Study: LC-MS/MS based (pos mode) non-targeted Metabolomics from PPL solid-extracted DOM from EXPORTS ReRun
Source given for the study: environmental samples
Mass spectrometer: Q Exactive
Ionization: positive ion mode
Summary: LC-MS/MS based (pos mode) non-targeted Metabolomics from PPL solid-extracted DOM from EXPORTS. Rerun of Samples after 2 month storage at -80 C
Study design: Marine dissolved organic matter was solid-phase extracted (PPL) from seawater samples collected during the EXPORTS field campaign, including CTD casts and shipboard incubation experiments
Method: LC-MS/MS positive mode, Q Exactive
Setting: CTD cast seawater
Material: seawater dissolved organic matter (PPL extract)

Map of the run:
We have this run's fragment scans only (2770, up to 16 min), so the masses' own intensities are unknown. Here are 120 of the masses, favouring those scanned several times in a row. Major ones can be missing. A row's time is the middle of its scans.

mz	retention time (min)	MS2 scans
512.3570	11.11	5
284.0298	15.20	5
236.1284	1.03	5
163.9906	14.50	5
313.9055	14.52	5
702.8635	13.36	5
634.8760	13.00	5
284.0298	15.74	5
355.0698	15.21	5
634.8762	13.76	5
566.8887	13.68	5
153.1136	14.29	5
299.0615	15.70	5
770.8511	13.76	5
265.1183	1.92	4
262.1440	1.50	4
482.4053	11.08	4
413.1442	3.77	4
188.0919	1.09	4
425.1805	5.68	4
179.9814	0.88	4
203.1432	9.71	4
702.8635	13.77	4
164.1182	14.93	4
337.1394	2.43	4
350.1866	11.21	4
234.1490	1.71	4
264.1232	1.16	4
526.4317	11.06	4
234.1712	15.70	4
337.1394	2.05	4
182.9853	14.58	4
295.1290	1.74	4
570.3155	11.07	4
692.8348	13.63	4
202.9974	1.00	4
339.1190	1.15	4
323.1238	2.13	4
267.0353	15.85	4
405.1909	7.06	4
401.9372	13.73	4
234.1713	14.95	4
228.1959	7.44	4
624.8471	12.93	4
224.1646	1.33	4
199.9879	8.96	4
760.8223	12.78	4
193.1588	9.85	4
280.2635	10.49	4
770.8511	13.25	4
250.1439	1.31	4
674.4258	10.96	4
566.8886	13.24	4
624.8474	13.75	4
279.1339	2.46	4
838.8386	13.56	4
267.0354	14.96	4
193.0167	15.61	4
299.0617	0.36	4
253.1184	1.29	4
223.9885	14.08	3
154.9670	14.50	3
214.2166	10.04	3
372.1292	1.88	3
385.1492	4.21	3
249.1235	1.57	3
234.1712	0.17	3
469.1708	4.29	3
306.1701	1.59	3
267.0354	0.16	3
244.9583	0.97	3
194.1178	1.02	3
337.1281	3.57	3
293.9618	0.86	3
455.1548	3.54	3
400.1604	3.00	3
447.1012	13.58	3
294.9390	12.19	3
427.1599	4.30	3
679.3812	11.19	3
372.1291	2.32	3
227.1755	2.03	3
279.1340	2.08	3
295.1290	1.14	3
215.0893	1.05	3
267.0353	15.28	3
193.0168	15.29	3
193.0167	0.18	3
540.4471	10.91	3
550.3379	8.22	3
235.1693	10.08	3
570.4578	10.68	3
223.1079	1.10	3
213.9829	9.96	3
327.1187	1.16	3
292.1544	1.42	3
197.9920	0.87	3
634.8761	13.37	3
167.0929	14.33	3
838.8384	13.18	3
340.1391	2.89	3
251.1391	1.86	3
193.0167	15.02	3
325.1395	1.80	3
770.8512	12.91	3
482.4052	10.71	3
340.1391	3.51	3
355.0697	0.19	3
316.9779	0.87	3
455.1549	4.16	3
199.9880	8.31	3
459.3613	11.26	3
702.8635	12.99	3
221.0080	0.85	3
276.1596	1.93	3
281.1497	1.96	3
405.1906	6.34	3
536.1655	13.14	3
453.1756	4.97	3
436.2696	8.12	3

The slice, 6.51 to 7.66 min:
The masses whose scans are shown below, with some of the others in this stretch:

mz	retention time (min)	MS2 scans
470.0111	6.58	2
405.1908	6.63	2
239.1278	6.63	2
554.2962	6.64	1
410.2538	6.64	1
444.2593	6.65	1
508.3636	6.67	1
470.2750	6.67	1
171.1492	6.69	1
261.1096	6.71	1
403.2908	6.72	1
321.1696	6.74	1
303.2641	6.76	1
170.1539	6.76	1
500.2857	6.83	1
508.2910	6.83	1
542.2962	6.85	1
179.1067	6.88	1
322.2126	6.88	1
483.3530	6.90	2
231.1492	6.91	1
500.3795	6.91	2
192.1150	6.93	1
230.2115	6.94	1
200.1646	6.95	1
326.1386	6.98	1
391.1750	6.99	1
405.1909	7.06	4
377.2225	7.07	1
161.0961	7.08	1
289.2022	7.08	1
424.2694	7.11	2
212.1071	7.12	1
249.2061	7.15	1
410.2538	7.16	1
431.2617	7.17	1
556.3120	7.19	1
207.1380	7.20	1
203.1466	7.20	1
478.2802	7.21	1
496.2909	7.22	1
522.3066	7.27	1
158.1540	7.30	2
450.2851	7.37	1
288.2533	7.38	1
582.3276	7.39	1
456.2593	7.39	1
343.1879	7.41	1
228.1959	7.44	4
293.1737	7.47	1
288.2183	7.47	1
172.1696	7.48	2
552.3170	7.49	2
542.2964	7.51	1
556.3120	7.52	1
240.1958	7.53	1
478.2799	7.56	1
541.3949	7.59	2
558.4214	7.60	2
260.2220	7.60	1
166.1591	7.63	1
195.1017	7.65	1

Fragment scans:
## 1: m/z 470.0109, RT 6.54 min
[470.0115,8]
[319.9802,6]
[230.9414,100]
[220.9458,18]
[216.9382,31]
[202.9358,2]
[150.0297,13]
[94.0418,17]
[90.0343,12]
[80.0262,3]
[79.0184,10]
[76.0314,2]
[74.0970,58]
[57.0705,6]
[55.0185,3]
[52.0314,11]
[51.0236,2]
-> Small ions: 90.0343 C6H4N+, 79.0184 C5H3O+, 74.0970 C4H12N+, 57.0705 C4H9+. Formula: undetermined. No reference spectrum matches.

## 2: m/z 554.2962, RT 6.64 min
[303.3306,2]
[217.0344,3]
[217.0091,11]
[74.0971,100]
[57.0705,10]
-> Small ions: 74.0971 C4H12N+, 57.0705 C4H9+. Formula: undetermined. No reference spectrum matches.

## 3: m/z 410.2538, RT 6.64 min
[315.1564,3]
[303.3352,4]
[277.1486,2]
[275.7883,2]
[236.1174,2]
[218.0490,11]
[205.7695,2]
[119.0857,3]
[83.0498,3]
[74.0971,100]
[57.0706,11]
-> Tentative composition C22H36NO6+. Estimated probability 0.68.
Structure candidates for C22H35NO6 [M+H]+, most likely first:
CCCCNC(=O)C1OC2OC3(CCCCC3)OC2C2OC3(CCCCC3)OC12 25%
not listed 75%
Peak assignments:
57.0706: C4H9+
74.0971: C4H12N+

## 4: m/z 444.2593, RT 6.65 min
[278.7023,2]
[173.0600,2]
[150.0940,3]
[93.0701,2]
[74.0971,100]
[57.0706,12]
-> Tentative composition C22H38NO8+. This ion alone may not settle the call. Estimated probability 0.80.
Peak assignments:
57.0706: C4H9+
74.0971: C4H12N+

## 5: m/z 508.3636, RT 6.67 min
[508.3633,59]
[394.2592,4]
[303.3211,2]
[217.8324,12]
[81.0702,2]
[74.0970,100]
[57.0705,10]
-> Tentative formulas, best first: C29H50NO6+, score 0.87. Top candidate: [M+H]+ of C29H49NO6. If C29H50NO6+: assigned ions: 394.2592 C22H36NO5+, 74.0970 C4H12N+, 57.0705 C4H9+. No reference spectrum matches.

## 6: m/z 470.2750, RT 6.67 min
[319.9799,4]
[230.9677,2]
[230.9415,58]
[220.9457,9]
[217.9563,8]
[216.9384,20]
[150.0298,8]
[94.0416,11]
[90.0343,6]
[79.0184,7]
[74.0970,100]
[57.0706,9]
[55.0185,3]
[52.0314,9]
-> Small ions: 90.0343 C6H4N+, 79.0184 C5H3O+, 74.0970 C4H12N+. Formula: undetermined. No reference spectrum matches.

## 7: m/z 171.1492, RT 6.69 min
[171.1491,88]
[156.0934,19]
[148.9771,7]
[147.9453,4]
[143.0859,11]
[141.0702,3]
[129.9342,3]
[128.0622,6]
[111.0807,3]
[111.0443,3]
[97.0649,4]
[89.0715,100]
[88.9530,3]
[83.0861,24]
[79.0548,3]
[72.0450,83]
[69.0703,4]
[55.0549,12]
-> Likely formula C9H18N2O ([M+H]+, ion C9H19N2O+). Estimated probability 0.90.
Structure candidates for C9H18N2O [M+H]+, most likely first:
3-Cyclohexyl-1,1-dimethylurea, CN(C)C(=O)NC1CCCCC1 48%
not listed 52%
Peak assignments:
55.0549: C4H7+
69.0703: C5H9+
72.0450: C3H6NO+
83.0861: C6H11+
89.0715: C3H9N2O+
171.1491: precursor

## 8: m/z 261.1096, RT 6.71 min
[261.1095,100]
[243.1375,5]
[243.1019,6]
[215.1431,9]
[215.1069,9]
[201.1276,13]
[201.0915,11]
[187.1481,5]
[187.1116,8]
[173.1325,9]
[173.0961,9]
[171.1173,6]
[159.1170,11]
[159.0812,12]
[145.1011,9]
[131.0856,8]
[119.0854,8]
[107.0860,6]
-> Tentative composition C13H18NaO4+. Estimated probability 0.65.
Peak assignments:
107.0860: C8H11+
119.0854: C9H11+
131.0856: C10H11+
145.1011: C11H13+
159.0812: C11H11O+
159.1170: C12H15+
173.0961: C12H13O+
187.1116: C13H15O+
201.0915: C13H13O2+
261.1095: precursor

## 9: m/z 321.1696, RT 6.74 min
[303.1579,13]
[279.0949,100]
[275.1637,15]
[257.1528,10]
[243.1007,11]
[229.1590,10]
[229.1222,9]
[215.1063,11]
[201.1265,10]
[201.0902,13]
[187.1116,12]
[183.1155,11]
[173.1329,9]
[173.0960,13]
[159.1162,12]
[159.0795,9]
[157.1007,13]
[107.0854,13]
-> Ion formula C18H25O5+; adduct and structure open. A better scan would help confirm this.

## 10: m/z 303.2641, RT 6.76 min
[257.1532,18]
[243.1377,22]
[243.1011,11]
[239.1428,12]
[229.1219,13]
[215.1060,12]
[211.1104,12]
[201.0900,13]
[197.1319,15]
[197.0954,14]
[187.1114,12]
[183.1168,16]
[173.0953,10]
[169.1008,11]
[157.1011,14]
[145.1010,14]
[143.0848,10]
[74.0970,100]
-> Small ions: 74.0970 C4H12N+. Formula: undetermined. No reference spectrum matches.

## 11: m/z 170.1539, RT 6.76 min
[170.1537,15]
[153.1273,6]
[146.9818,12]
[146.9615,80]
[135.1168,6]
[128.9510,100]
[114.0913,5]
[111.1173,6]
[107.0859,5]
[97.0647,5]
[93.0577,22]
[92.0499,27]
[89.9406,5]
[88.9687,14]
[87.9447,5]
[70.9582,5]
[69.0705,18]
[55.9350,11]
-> Ion formula C10H20NO+; adduct and structure open.

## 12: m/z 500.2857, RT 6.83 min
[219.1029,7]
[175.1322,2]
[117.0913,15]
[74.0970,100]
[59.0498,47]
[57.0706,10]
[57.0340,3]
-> Small ions: 117.0913 C6H13O2+, 74.0970 C4H12N+. Formula: undetermined. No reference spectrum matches.

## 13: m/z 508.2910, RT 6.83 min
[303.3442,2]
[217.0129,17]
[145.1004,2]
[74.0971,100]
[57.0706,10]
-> Tentative composition C27H42NO8+. A better scan would help confirm this. Estimated probability 0.87.
Peak assignments:
57.0706: C4H9+
74.0971: C4H12N+

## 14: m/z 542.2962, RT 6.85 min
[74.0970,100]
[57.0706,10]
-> Tentative composition C27H44NO10+. This ion alone may not settle the call. Estimated probability 0.56.
Peak assignments:
57.0706: C4H9+
74.0970: C4H12N+

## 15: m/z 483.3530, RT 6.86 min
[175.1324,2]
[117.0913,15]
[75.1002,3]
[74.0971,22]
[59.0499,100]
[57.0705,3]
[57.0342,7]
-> [M+H]+ of C24H50O9; probably PPG (8), CC(O)COC(C)COC(C)COC(C)COC(C)COC(C)COC(C)COC(C)CO or a near isomer. Estimated probability 0.78. Likely class: Organooxygen compounds.
Structure candidates for C24H50O9 [M+H]+, most likely first:
PPG (8), CC(O)COC(C)COC(C)COC(C)COC(C)COC(C)COC(C)COC(C)CO 43%
CC(O)COC(C)COC(C)COC(C)COCC(C)OCC(C)OCC(C)OCC(C)O 6%
not listed 51%
Peak assignments:
57.0342: C3H5O+
59.0499: C3H7O+
117.0913: C6H13O2+

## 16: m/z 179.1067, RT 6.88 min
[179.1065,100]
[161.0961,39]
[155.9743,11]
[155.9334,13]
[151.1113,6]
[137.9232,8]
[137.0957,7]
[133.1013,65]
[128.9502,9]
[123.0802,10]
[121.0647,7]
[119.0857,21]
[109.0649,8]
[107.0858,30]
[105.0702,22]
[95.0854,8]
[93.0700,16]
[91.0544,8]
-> Likely formula C11H14O2 ([M+H]+, ion C11H15O2+). Estimated probability 0.77.
Peak assignments:
91.0544: C7H7+
93.0700: C7H9+
95.0854: C7H11+
105.0702: C8H9+
107.0858: C8H11+
109.0649: C7H9O+
119.0857: C9H11+
121.0647: C8H9O+
123.0802: C8H11O+
133.1013: C10H13+
137.0957: C9H13O+
151.1113: C10H15O+
161.0961: C11H13O+
179.1065: precursor

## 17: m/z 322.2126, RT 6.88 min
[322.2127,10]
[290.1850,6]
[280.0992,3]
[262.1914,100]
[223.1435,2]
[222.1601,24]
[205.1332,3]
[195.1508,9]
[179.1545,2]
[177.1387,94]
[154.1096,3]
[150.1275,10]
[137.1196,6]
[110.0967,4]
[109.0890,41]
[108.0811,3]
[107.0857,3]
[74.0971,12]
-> Tentative composition C17H28N3O3+. Estimated probability 0.71.
Peak assignments:
74.0971: C4H12N+
150.1275: C10H16N+
177.1387: C11H17N2+
195.1508: C11H19N2O+
222.1601: C12H20N3O+
262.1914: C15H24N3O+
322.2127: precursor

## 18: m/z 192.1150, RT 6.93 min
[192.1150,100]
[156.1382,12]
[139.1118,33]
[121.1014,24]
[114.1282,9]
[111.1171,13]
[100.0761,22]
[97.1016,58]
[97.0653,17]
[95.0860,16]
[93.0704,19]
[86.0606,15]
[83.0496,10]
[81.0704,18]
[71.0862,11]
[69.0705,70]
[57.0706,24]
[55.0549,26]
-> Losses from the precursor: HCl to 156.1382. Small ions: 139.1118 C9H15O+, 121.1014 C9H13+, 114.1282 C7H16N+, 111.1171 C8H15+, 100.0761 C5H10NO+, 97.1016 C7H13+, 97.0653 C6H9O+, 95.0860 C7H11+, 93.0704 C7H9+, 86.0606 C4H8NO+, 83.0496 C5H7O+, 81.0704 C6H9+, 71.0862 C5H11+, 69.0705 C5H9+. Formula: undetermined. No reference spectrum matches.

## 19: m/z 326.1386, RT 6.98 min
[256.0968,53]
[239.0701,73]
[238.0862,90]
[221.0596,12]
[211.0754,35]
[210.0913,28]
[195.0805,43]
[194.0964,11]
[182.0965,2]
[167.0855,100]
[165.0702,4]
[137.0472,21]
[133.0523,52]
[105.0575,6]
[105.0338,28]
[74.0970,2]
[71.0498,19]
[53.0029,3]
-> Likely formula C19H19NO4 ([M+H]+, ion C19H20NO4+). Estimated probability 0.85.
Peak assignments:
71.0498: C4H7O+
105.0338: C7H5O+
133.0523: C8H7NO+•
137.0472: C7H7NO2+•
165.0702: C13H9+
167.0855: C13H11+
194.0964: C14H12N+
195.0805: C14H11O+
210.0913: C14H12NO+
211.0754: C14H11O2+
221.0596: C15H9O2+
238.0862: C15H12NO2+
239.0701: C15H11O3+
256.0968: C15H14NO3+

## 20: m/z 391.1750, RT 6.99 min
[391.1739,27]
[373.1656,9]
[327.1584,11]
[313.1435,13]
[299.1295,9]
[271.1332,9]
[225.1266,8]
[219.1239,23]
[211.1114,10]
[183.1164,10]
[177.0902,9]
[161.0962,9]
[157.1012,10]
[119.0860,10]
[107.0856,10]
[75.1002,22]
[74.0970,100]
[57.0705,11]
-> Likely formula C21H26O7 ([M+H]+, ion C21H27O7+). Some main peaks are unassigned, so the spectrum may be mixed.

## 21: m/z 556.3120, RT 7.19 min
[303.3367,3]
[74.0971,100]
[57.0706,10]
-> Small ions: 74.0971 C4H12N+. Tentative formulas, best first: C28H46NO10+, score 0.46. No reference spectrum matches.

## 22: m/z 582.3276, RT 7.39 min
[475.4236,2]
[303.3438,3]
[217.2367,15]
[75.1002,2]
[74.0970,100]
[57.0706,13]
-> Tentative composition C30H48NO10+. Estimated probability 0.57.
Peak assignments:
57.0706: C4H9+
74.0970: C4H12N+

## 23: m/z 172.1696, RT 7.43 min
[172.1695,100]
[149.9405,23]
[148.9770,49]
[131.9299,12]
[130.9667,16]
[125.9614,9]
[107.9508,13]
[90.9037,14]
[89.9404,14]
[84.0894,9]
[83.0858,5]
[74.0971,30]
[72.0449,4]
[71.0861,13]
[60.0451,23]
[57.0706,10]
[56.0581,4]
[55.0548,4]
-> Tentative composition C10H22NO+.

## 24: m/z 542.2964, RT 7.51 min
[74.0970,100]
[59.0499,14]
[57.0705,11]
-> Tentative formulas, best first: C27H44NO10+, score 0.57. If C27H44NO10+: peaks explained: 59.0499 C3H7O+, 57.0705 C4H9+. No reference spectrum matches.

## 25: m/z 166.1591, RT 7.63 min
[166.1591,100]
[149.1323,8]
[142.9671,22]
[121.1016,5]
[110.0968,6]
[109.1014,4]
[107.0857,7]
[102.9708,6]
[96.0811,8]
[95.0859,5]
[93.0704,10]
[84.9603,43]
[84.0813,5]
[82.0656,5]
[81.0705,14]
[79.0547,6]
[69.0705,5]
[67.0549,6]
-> Tentative composition C11H20N+. Possibly formed in the source. Estimated probability 0.79.
Peak assignments:
67.0549: C5H7+
69.0705: C5H9+
79.0547: C6H7+
81.0705: C6H9+
82.0656: C5H8N+
84.0813: C5H10N+
93.0704: C7H9+
95.0859: C7H11+
96.0811: C6H10N+
107.0857: C8H11+
109.1014: C8H13+
110.0968: C7H12N+
121.1016: C9H13+
149.1323: C11H17+
166.1591: precursor

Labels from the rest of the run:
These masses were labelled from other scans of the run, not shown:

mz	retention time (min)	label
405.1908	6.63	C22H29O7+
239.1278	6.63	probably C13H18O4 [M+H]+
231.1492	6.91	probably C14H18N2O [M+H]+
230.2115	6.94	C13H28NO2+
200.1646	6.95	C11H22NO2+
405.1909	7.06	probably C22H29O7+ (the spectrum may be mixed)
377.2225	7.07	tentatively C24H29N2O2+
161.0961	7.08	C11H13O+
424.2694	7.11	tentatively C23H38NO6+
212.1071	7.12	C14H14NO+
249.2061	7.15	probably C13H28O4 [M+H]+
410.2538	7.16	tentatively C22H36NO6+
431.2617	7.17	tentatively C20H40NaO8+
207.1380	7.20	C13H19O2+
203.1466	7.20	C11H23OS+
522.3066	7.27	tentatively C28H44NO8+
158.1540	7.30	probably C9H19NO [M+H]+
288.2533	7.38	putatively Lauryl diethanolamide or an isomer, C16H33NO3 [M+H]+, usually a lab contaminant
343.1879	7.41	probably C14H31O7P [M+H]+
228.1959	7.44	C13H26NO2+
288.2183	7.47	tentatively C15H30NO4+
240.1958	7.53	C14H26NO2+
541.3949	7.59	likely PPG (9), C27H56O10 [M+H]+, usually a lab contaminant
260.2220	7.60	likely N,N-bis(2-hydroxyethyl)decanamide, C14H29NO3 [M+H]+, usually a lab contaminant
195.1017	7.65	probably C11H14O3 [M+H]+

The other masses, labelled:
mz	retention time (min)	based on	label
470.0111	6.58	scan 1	unknown
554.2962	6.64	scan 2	unknown
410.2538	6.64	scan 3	tentatively C22H36NO6+
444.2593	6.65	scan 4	tentatively C22H38NO8+
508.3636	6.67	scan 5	unknown
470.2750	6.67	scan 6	unknown
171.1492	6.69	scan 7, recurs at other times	probably C9H18N2O [M+H]+ (perhaps background, or a peak's tail)
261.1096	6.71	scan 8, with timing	probably [M+Na]+ of the molecule that gives 239.1278 (C13H18O4)
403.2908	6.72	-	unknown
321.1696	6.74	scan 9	probably C18H25O5+
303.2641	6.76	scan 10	unknown
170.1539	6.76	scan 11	probably C10H20NO+
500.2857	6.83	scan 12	unknown
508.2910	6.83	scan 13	tentatively C27H42NO8+
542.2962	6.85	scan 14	tentatively C27H44NO10+
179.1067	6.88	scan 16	probably C11H14O2 [M+H]+
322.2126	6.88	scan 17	tentatively C17H28N3O3+
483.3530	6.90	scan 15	likely PPG (8) or an isomer, C24H50O9 [M+H]+, usually a lab contaminant
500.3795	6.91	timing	probably [M+NH4]+ of the molecule that gives 483.3530 (likely PPG (8) or an isomer), usually a lab contaminant
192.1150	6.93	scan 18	unknown
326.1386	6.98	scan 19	probably C19H19NO4 [M+H]+
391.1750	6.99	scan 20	probably C21H26O7 [M+H]+ (the spectrum may be mixed)
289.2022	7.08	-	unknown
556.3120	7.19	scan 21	unknown
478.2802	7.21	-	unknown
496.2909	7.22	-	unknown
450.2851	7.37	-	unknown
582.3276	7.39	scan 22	tentatively C30H48NO10+
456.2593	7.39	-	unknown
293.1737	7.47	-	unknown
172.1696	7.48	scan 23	tentatively C10H22NO+
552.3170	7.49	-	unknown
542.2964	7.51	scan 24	unknown
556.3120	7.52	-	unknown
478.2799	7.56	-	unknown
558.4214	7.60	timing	probably [M+NH4]+ of the molecule that gives 541.3949 (likely PPG (9)), usually a lab contaminant
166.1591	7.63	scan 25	tentatively C11H20N+

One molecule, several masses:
- At 6.63 min, 2 masses probably come from one molecule, C13H18O4: 239.1278 [M+H]+ and 261.1096 [M+Na]+.
- At 6.90 min, 2 masses probably come from one molecule, likely PPG (8) or an isomer (C24H50O9), usually a lab contaminant: 483.3530 [M+H]+ and 500.3795 [M+NH4]+.
- At 7.59 min, 2 masses probably come from one molecule, likely PPG (9) (C27H56O10), usually a lab contaminant: 541.3949 [M+H]+ and 558.4214 [M+NH4]+.